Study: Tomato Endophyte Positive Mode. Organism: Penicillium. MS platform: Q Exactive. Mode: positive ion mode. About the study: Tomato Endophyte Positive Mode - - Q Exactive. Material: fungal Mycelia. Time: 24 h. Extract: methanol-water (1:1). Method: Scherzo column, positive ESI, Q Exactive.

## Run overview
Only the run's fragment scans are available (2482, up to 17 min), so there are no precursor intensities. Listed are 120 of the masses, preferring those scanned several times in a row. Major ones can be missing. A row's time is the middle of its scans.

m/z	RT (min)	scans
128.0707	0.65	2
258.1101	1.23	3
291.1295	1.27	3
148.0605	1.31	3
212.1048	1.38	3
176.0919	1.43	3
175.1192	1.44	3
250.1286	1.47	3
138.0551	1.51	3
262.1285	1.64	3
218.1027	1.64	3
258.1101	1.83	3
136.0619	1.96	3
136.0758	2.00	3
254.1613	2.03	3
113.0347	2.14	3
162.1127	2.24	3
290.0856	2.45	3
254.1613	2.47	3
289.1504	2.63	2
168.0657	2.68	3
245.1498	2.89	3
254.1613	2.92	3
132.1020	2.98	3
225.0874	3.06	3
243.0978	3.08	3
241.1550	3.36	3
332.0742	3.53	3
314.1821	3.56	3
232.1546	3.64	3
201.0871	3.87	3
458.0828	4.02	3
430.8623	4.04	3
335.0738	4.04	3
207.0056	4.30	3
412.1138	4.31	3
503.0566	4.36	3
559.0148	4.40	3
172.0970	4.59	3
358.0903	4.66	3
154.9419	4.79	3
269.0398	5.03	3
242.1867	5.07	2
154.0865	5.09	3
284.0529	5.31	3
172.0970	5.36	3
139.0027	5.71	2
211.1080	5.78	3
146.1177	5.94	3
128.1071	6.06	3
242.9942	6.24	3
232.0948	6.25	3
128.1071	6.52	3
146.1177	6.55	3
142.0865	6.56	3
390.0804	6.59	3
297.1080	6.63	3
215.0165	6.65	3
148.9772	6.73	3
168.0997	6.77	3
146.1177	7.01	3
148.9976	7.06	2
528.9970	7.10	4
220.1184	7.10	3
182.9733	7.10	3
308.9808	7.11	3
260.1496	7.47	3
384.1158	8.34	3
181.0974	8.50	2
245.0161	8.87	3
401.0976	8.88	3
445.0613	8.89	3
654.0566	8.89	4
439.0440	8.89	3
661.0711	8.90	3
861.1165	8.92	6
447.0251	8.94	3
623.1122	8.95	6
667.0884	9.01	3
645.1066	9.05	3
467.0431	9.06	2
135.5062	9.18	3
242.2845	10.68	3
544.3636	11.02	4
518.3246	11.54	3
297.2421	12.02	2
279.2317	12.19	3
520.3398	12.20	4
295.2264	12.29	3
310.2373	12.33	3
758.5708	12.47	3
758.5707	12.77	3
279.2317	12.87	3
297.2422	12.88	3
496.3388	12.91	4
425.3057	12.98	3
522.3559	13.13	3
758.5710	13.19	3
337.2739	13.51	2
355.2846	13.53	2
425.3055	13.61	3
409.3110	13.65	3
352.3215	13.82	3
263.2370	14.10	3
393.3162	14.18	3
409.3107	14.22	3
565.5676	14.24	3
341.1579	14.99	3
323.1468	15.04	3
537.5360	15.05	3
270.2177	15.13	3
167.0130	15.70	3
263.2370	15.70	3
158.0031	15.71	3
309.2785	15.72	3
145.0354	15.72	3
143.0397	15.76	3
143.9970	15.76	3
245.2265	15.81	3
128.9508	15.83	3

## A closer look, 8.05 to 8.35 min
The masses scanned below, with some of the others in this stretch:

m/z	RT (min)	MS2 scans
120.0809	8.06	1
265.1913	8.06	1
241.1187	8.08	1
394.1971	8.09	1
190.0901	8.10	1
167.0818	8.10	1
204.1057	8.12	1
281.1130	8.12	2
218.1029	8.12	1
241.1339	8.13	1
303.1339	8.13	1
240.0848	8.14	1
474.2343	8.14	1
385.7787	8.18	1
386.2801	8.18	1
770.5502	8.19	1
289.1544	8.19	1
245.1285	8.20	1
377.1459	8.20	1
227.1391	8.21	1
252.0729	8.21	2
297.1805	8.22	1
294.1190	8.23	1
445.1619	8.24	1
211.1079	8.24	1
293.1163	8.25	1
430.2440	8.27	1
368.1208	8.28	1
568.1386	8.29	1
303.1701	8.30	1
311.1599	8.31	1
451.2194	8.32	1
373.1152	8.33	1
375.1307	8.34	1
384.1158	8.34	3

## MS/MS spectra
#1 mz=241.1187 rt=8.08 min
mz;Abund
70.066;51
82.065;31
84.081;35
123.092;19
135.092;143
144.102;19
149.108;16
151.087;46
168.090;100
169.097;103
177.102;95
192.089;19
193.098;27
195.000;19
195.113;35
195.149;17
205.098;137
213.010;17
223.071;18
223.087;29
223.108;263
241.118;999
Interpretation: Likely formula C11H16N2O4 ([M+H]+, ion C11H17N2O4+).
Assigned peaks:
  241.118 C11H17N2O4+ (precursor)
  223.108 C11H15N2O3+ loss of H2O
  205.098 C11H13N2O2+ loss of 2 H2O
  195.113 C10H15N2O2+ loss of CH2O2
  193.098 C10H13N2O2+ loss of CH4O2
  177.102 C10H13N2O+ loss of CH2O2 + H2O
  169.097 C8H13N2O2+ loss of C3H4O2
  168.090 C8H12N2O2+•
  151.087 C8H11N2O+ loss of C3H6O3
  149.108 C9H13N2+ loss of C2H4O4
  144.102 C7H14NO2+ loss of C4H3NO2
  135.092 C8H11N2+
  123.092 C7H11N2+
  84.081 C5H10N+
  82.065 C5H8N+
  70.066 C4H8N+
Possible structures for C11H16N2O4 [M+H]+ (probability):
  O=C(O)CCCC1=NCC(CCC(=O)O)=NC1 (in silico) 10%
  3-[3,6-bis(2-hydroxyethyl)pyrazin-2-yl]propanoic acid, O=C(O)CCc1nc(CCO)cnc1CCO 8%
  O=c1c(CCC(O)O)nc(O)c2n1CCCC2 5%
  other 77%

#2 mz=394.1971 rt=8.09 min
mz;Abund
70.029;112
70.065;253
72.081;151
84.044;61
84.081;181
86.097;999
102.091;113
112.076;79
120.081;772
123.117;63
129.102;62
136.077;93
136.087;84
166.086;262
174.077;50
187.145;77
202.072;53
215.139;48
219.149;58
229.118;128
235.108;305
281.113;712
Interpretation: Tentatively Leu-Asp-Phe, CC(C)CC(N)C(=O)NC(CC(=O)O)C(=O)NC(Cc1ccccc1)C(=O)O or a related isomer (C19H27N3O6, [M+H]+).
Assigned peaks:
  281.113 C13H17N2O5+
  235.108 C12H15N2O3+
  229.118 C10H17N2O4+
  219.149 C13H19N2O+
  215.139 C10H19N2O3+
  202.072 C8H12NO5+
  187.145 C9H19N2O2+
  174.077 C7H12NO4+
  166.086 C9H12NO2+
  136.087 C7H10N3+
  129.102 C6H13N2O+
  123.117 C9H15+
  120.081 C8H10N+
  112.076 C6H10NO+
  102.091 C5H12NO+
  86.097 C5H12N+
  84.081 C5H10N+
  84.044 C4H6NO+
  72.081 C4H10N+
  70.065 C4H8N+
  70.029 C3H4NO+

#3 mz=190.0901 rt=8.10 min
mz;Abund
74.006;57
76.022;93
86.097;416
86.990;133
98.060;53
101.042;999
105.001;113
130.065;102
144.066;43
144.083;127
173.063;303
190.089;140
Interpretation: [M+H]+ of C8H15NO2S; best candidate, uncertain: 2-(2-methylpropyl)-1,3-thiazolidine-4-carboxylic acid, CC(C)CC1NC(C(=O)O)CS1. Likely class: Carboxylic acids and derivatives.
Assigned peaks:
  190.089 C8H16NO2S+ (precursor)
  173.063 C8H13O2S+ loss of NH3
  105.001 C3H5O2S+ loss of C5H11N
  101.042 C5H9S+ loss of C3H7NO2
  98.060 C5H8NO+ loss of C3H8OS
  86.990 C3H3OS+
  86.097 C5H12N+
  76.022 C2H6NS+
  74.006 C2H4NS+
Possible structures for C8H15NO2S [M+H]+ (probability):
  2-(2-methylpropyl)-1,3-thiazolidine-4-carboxylic acid, CC(C)CC1NC(C(=O)O)CS1 65%
  2-butan-2-yl-1,3-thiazolidine-4-carboxylic acid, CCC(C)C1NC(C(=O)O)CS1 5%
  other 30%

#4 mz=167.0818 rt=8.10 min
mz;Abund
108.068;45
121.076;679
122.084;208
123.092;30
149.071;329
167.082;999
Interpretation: Likely formula C8H10N2O2 ([M+H]+, ion C8H11N2O2+).
Assigned peaks:
  167.082 C8H11N2O2+ (precursor)
  149.071 C8H9N2O+ loss of H2O
  123.092 C7H11N2+ loss of CO2
  122.084 C7H10N2+•
  121.076 C7H9N2+ loss of CH2O2

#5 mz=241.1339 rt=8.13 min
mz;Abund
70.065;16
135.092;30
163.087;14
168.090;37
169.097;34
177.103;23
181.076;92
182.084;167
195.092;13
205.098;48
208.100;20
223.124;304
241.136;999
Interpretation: Precursor loses H2O to 223.124. Small ions: 135.092 C8H11N2+, 70.065 C4H8N+.

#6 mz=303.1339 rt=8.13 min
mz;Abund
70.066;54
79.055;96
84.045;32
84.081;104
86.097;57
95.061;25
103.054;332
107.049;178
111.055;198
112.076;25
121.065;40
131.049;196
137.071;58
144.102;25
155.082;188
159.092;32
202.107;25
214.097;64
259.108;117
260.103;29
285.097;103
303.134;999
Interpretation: Likely formula C16H18N2O4 ([M+H]+, ion C16H19N2O4+).
Assigned peaks:
  303.134 C16H19N2O4+ (precursor)
  259.108 C14H15N2O3+ loss of C2H4O
  159.092 C10H11N2+
  155.082 C7H11N2O2+
  144.102 C7H14NO2+
  137.071 C7H9N2O+
  131.049 C9H7O+
  121.065 C8H9O+
  112.076 C6H10NO+
  111.055 C5H7N2O+
  107.049 C7H7O+
  103.054 C8H7+
  95.061 C5H7N2+
  86.097 C5H12N+
  84.081 C5H10N+
  84.045 C4H6NO+
  79.055 C6H7+
  70.066 C4H8N+
Possible structures for C16H18N2O4 [M+H]+ (probability):
  CC(C)c1cc(C(=O)NC(CC(=O)O)c2ccccc2)no1 21%
  CC(C)c1cc(C(=O)NCC(C(=O)O)c2ccccc2)no1 4%
  other 75%

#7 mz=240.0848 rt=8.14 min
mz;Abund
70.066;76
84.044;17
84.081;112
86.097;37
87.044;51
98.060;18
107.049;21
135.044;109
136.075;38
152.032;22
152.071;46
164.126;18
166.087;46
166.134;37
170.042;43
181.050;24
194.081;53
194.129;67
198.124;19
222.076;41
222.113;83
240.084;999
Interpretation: Likely formula C9H15NO5 ([M+Na]+, ion C9H15NNaO5+). Likely class: Carboxylic acids and derivatives. Another ion of the same compound would help confirm this.
Assigned peaks:
  240.084 C9H15NNaO5+ (precursor)
  181.050 C9H9O4+
  170.042 C5H9NNaO4+ loss of C4H6O
  166.087 C9H12NO2+
  152.071 C8H10NO2+
  152.032 C5H7NNaO3+ loss of C4H8O2
  136.075 C8H10NO+
  135.044 C8H7O2+
  107.049 C7H7O+
  98.060 C5H8NO+
  87.044 C4H7O2+
  86.097 C5H12N+
  84.081 C5H10N+
  84.044 C4H6NO+
  70.066 C4H8N+

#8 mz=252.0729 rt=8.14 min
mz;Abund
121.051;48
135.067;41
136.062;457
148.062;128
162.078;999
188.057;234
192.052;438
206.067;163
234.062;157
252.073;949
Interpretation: The ion is C9H10N5O4+. Likely class: Carboxylic acids and derivatives.
Assigned peaks:
  252.073 C9H10N5O4+ (precursor)
  234.062 C9H8N5O3+ loss of H2O
  206.067 C8H8N5O2+ loss of CH2O2
  192.052 C7H6N5O2+ loss of C2H4O2
  188.057 C8H6N5O+ loss of CH2O2 + H2O
  162.078 C7H8N5+ loss of C2H2O4
  148.062 C6H6N5+
  136.062 C5H6N5+
  135.067 C6H7N4+
  121.051 C5H5N4+

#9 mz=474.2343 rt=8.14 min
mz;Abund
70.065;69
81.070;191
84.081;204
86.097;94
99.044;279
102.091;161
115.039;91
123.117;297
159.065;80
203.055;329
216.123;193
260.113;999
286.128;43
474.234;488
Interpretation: Ion formula probably C22H36NO10+.
Assigned peaks:
  474.234 C22H36NO10+ (precursor)
  286.128 C13H20NO6+
  260.113 C11H18NO6+
  216.123 C10H18NO4+
  203.055 C8H11O6+
  159.065 C7H11O4+
  123.117 C9H15+
  115.039 C5H7O3+
  102.091 C5H12NO+
  99.044 C5H7O2+
  86.097 C5H12N+
  84.081 C5H10N+
  81.070 C6H9+
  70.065 C4H8N+

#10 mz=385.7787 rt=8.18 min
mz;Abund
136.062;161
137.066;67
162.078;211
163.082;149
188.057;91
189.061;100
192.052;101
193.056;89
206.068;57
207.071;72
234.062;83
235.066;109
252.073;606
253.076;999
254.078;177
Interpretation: Small ions: 162.078 C7H8N5+, 136.062 C5H6N5+. Commonly read as 136.062 (protonated adenine), though other structures fit.

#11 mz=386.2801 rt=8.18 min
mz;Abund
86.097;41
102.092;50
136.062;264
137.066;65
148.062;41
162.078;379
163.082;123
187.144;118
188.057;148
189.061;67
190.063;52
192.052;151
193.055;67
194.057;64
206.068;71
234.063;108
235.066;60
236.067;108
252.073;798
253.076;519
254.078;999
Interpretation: Small ions: 162.078 C7H8N5+, 136.062 C5H6N5+, 102.092 C5H12NO+. Commonly read as 136.062 (protonated adenine), though other structures fit.

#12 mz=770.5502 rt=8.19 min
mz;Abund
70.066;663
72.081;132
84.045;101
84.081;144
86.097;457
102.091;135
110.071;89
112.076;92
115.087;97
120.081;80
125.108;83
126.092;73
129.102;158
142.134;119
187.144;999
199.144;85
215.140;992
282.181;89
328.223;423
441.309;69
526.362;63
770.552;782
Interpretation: Small ions: 142.134 C7H16N3+, 129.102 C6H13N2O+, 126.092 C7H12NO+, 125.108 C7H13N2+, 120.081 C8H10N+, 115.087 C5H11N2O+, 112.076 C6H10NO+, 110.071 C5H8N3+, 102.091 C5H12NO+, 86.097 C5H12N+, 84.081 C5H10N+, 84.045 C4H6NO+, 72.081 C4H10N+, 70.066 C4H8N+. Commonly read as 86.097 (leucine or isoleucine immonium), 70.066 (proline immonium), though other structures fit.

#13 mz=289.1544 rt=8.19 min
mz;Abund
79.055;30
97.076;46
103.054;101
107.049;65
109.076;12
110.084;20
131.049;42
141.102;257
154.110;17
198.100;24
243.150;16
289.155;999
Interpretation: The ion is C16H21N2O3+.
Assigned peaks:
  289.155 C16H21N2O3+ (precursor)
  243.150 C15H19N2O+ loss of CH2O2
  141.102 C7H13N2O+
  131.049 C9H7O+
  109.076 C6H9N2+
  107.049 C7H7O+
  103.054 C8H7+
  97.076 C5H9N2+
  79.055 C6H7+
Possible structures for C16H20N2O3 [M+H]+ (probability):
  Cc1c[n+](C(Cc2ccccc2)C(=O)[O-])c(C)n1CCO (in silico) 11%
  Cc1c(C)[n+](CCO)cn1C(Cc1ccccc1)C(=O)[O-] (in silico) 7%
  other 82%

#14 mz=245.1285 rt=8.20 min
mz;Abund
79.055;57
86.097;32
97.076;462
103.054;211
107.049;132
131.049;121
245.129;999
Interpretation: The ion is C14H17N2O2+.
Assigned peaks:
  245.129 C14H17N2O2+ (precursor)
  131.049 C9H7O+
  107.049 C7H7O+
  103.054 C8H7+
  97.076 C5H9N2+
  86.097 C5H12N+
  79.055 C6H7+

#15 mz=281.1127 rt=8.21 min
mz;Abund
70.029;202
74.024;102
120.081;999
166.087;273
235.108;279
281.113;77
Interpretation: [M+H]+ of C13H16N2O5; best candidate, uncertain: beta-aspartyl-phenylalanine, NC(CC(=O)NC(Cc1ccccc1)C(=O)O)C(=O)O.
Assigned peaks:
  281.113 C13H17N2O5+ (precursor)
  235.108 C12H15N2O3+ loss of CH2O2
  166.087 C9H12NO2+
  120.081 C8H10N+
  74.024 C2H4NO2+
  70.029 C3H4NO+
Possible structures for C13H16N2O5 [M+H]+ (probability):
  beta-aspartyl-phenylalanine, NC(CC(=O)NC(Cc1ccccc1)C(=O)O)C(=O)O 62%
  Asp-Phe, NC(CC(=O)O)C(=O)NC(Cc1ccccc1)C(=O)O 5%
  other 33%

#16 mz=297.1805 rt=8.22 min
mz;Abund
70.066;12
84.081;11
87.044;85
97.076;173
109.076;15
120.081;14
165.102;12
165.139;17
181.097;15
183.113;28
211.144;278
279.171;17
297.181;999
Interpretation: Ion formula probably C15H25N2O4+.
Assigned peaks:
  297.181 C15H25N2O4+ (precursor)
  279.171 C15H23N2O3+ loss of H2O
  211.144 C11H19N2O2+ loss of C4H6O2
  183.113 C9H15N2O2+
  181.097 C9H13N2O2+
  165.139 C10H17N2+
  165.102 C9H13N2O+
  120.081 C8H10N+
  109.076 C6H9N2+
  97.076 C5H9N2+
  87.044 C4H7O2+
  84.081 C5H10N+
  70.066 C4H8N+

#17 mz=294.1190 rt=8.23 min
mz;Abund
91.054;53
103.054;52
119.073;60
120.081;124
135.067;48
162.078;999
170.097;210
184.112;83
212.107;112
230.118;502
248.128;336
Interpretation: Precursor loses C5H8O4 to 162.078. Small ions: 162.078 C7H8N5+, 91.054 C7H7+.

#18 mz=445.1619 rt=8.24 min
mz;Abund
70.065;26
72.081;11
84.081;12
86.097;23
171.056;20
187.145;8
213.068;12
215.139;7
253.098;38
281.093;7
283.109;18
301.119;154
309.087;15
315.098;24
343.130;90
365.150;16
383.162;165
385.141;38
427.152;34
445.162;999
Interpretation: Likely metal adduct ion.

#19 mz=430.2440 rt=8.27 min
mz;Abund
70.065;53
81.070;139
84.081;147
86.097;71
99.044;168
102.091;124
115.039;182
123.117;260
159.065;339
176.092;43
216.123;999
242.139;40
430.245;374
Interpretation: [M+H]+ of C21H35NO8, probably COC(=O)CCC(=O)OCCN1C(C)(C)CC(OC(=O)CCC(=O)OC)CC1(C)C. Likely class: Carboxylic acids and derivatives.
Assigned peaks:
  430.245 C21H36NO8+ (precursor)
  242.139 C12H20NO4+
  216.123 C10H18NO4+
  176.092 C7H14NO4+
  159.065 C7H11O4+
  123.117 C9H15+
  115.039 C5H7O3+
  102.091 C5H12NO+
  99.044 C5H7O2+
  86.097 C5H12N+
  84.081 C5H10N+ tetrahydropyridinium (piperidine type)
  81.070 C6H9+
  70.065 C4H8N+
Possible structures for C21H35NO8 [M+H]+ (probability):
  COC(=O)CCC(=O)OCCN1C(C)(C)CC(OC(=O)CCC(=O)OC)CC1(C)C 77%
  other 23%

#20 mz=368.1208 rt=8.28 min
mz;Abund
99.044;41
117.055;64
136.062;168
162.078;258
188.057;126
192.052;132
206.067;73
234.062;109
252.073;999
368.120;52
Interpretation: Likely formula C14H17N5O7 ([M+H]+, ion C14H18N5O7+). Likely class: Purine nucleosides.
Assigned peaks:
  368.120 C14H18N5O7+ (precursor)
  252.073 C9H10N5O4+
  234.062 C9H8N5O3+
  206.067 C8H8N5O2+
  192.052 C7H6N5O2+
  188.057 C8H6N5O+
  162.078 C7H8N5+
  136.062 C5H6N5+
  117.055 C5H9O3+
  99.044 C5H7O2+
Possible structures for C14H17N5O7 [M+H]+ (probability):
  O=C(O)CC(Nc1ncnc2c1ncn2C1CC(O)C(CO)O1)C(=O)O (in silico) 21%
  other 79%

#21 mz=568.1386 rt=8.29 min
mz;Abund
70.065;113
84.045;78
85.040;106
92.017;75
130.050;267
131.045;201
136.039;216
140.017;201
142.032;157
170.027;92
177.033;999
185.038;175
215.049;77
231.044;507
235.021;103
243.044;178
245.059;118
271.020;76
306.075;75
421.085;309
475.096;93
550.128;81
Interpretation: Ion formula probably C19H30N5O11S2+. Another ion of the same compound would help confirm this.
Assigned peaks:
  550.128 C19H28N5O10S2+ loss of H2O
  475.096 C17H23N4O8S2+ loss of C2H7NO3
  306.075 C10H16N3O6S+
  170.027 C7H8NO2S+
  142.032 C6H8NOS+
  140.017 C6H6NOS+
  136.039 C7H6NO2+
  131.045 C4H7N2O3+
  130.050 C5H8NO3+
  92.017 C2H6NOS+
  85.040 C3H5N2O+
  84.045 C4H6NO+
  70.065 C4H8N+

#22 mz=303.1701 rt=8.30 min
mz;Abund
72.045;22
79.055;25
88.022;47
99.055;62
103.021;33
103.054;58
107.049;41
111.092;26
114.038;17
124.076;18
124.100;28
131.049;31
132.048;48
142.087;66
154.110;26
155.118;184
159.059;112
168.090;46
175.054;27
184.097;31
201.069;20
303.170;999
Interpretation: Small ions: 155.118 C8H15N2O+, 142.087 C7H12NO2+, 124.076 C7H10NO+, 111.092 C6H11N2+, 107.049 C7H7O+, 103.054 C8H7+, 99.055 C4H7N2O+, 79.055 C6H7+, 72.045 C3H6NO+.

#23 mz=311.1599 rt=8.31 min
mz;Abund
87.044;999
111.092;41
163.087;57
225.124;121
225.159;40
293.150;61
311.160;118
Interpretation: Tentative formulas, best first: C15H23N2O5+, score 0.85. If right, neutral C15H22N2O5, [M+H]+. Under C15H23N2O5+: assigned ions: 293.150 C15H21N2O4+, 225.124 C11H17N2O3+, 163.087 C9H11N2O+, 111.092 C6H11N2+, 87.044 C4H7O2+.

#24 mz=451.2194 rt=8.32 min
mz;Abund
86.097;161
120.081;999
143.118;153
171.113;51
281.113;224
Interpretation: Likely formula C21H30N4O7 ([M+H]+, ion C21H31N4O7+). Likely class: Polypeptides.
Assigned peaks:
  281.113 C13H17N2O5+
  171.113 C8H15N2O2+
  143.118 C7H15N2O+
  120.081 C8H10N+
  86.097 C5H12N+

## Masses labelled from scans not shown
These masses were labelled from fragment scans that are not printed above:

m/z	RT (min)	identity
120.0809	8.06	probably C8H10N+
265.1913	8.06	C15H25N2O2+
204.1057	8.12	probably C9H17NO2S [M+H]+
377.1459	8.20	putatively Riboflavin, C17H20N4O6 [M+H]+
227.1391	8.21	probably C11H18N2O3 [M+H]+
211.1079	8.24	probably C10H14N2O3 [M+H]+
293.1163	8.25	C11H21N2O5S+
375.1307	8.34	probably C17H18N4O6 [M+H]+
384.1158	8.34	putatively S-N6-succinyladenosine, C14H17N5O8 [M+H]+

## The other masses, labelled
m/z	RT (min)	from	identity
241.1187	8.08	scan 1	probably C11H16N2O4 [M+H]+
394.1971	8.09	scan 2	tentatively Leu-Asp-Phe or an isomer, C19H27N3O6 [M+H]+
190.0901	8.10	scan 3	tentatively 2-(2-methylpropyl)-1,3-thiazolidine-4-carboxylic acid, C8H15NO2S [M+H]+
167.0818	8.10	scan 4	probably C8H10N2O2 [M+H]+
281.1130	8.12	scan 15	tentatively beta-aspartyl-phenylalanine, C13H16N2O5 [M+H]+
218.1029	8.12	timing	probably [M+H]+ of the molecule that gives 240.0848 (C9H15NO5)
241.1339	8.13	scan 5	no label
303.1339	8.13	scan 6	probably C16H18N2O4 [M+H]+
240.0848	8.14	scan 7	probably C9H15NO5 [M+Na]+
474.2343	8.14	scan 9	tentatively C22H36NO10+
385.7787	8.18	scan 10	no label
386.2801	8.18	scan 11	no label
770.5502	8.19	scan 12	no label
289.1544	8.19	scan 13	C16H21N2O3+
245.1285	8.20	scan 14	C14H17N2O2+
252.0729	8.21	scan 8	C9H10N5O4+
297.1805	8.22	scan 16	tentatively C15H25N2O4+
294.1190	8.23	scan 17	no label
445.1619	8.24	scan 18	probably a metal adduct ion
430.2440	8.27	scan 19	likely COC(=O)CCC(=O)OCCN1C(C)(C)CC(OC(=O)CCC(=O)OC)CC1(C)C, C21H35NO8 [M+H]+, usually a lab contaminant
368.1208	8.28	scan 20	probably C14H17N5O7 [M+H]+
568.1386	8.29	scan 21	tentatively C19H30N5O11S2+
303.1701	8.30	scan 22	no label
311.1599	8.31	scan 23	no label
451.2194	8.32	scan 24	probably C21H30N4O7 [M+H]+
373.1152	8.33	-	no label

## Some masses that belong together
- At 8.14 min, 2 masses probably come from one molecule, C9H15NO5: 240.0848 [M+Na]+ and 218.1029 [M+H]+.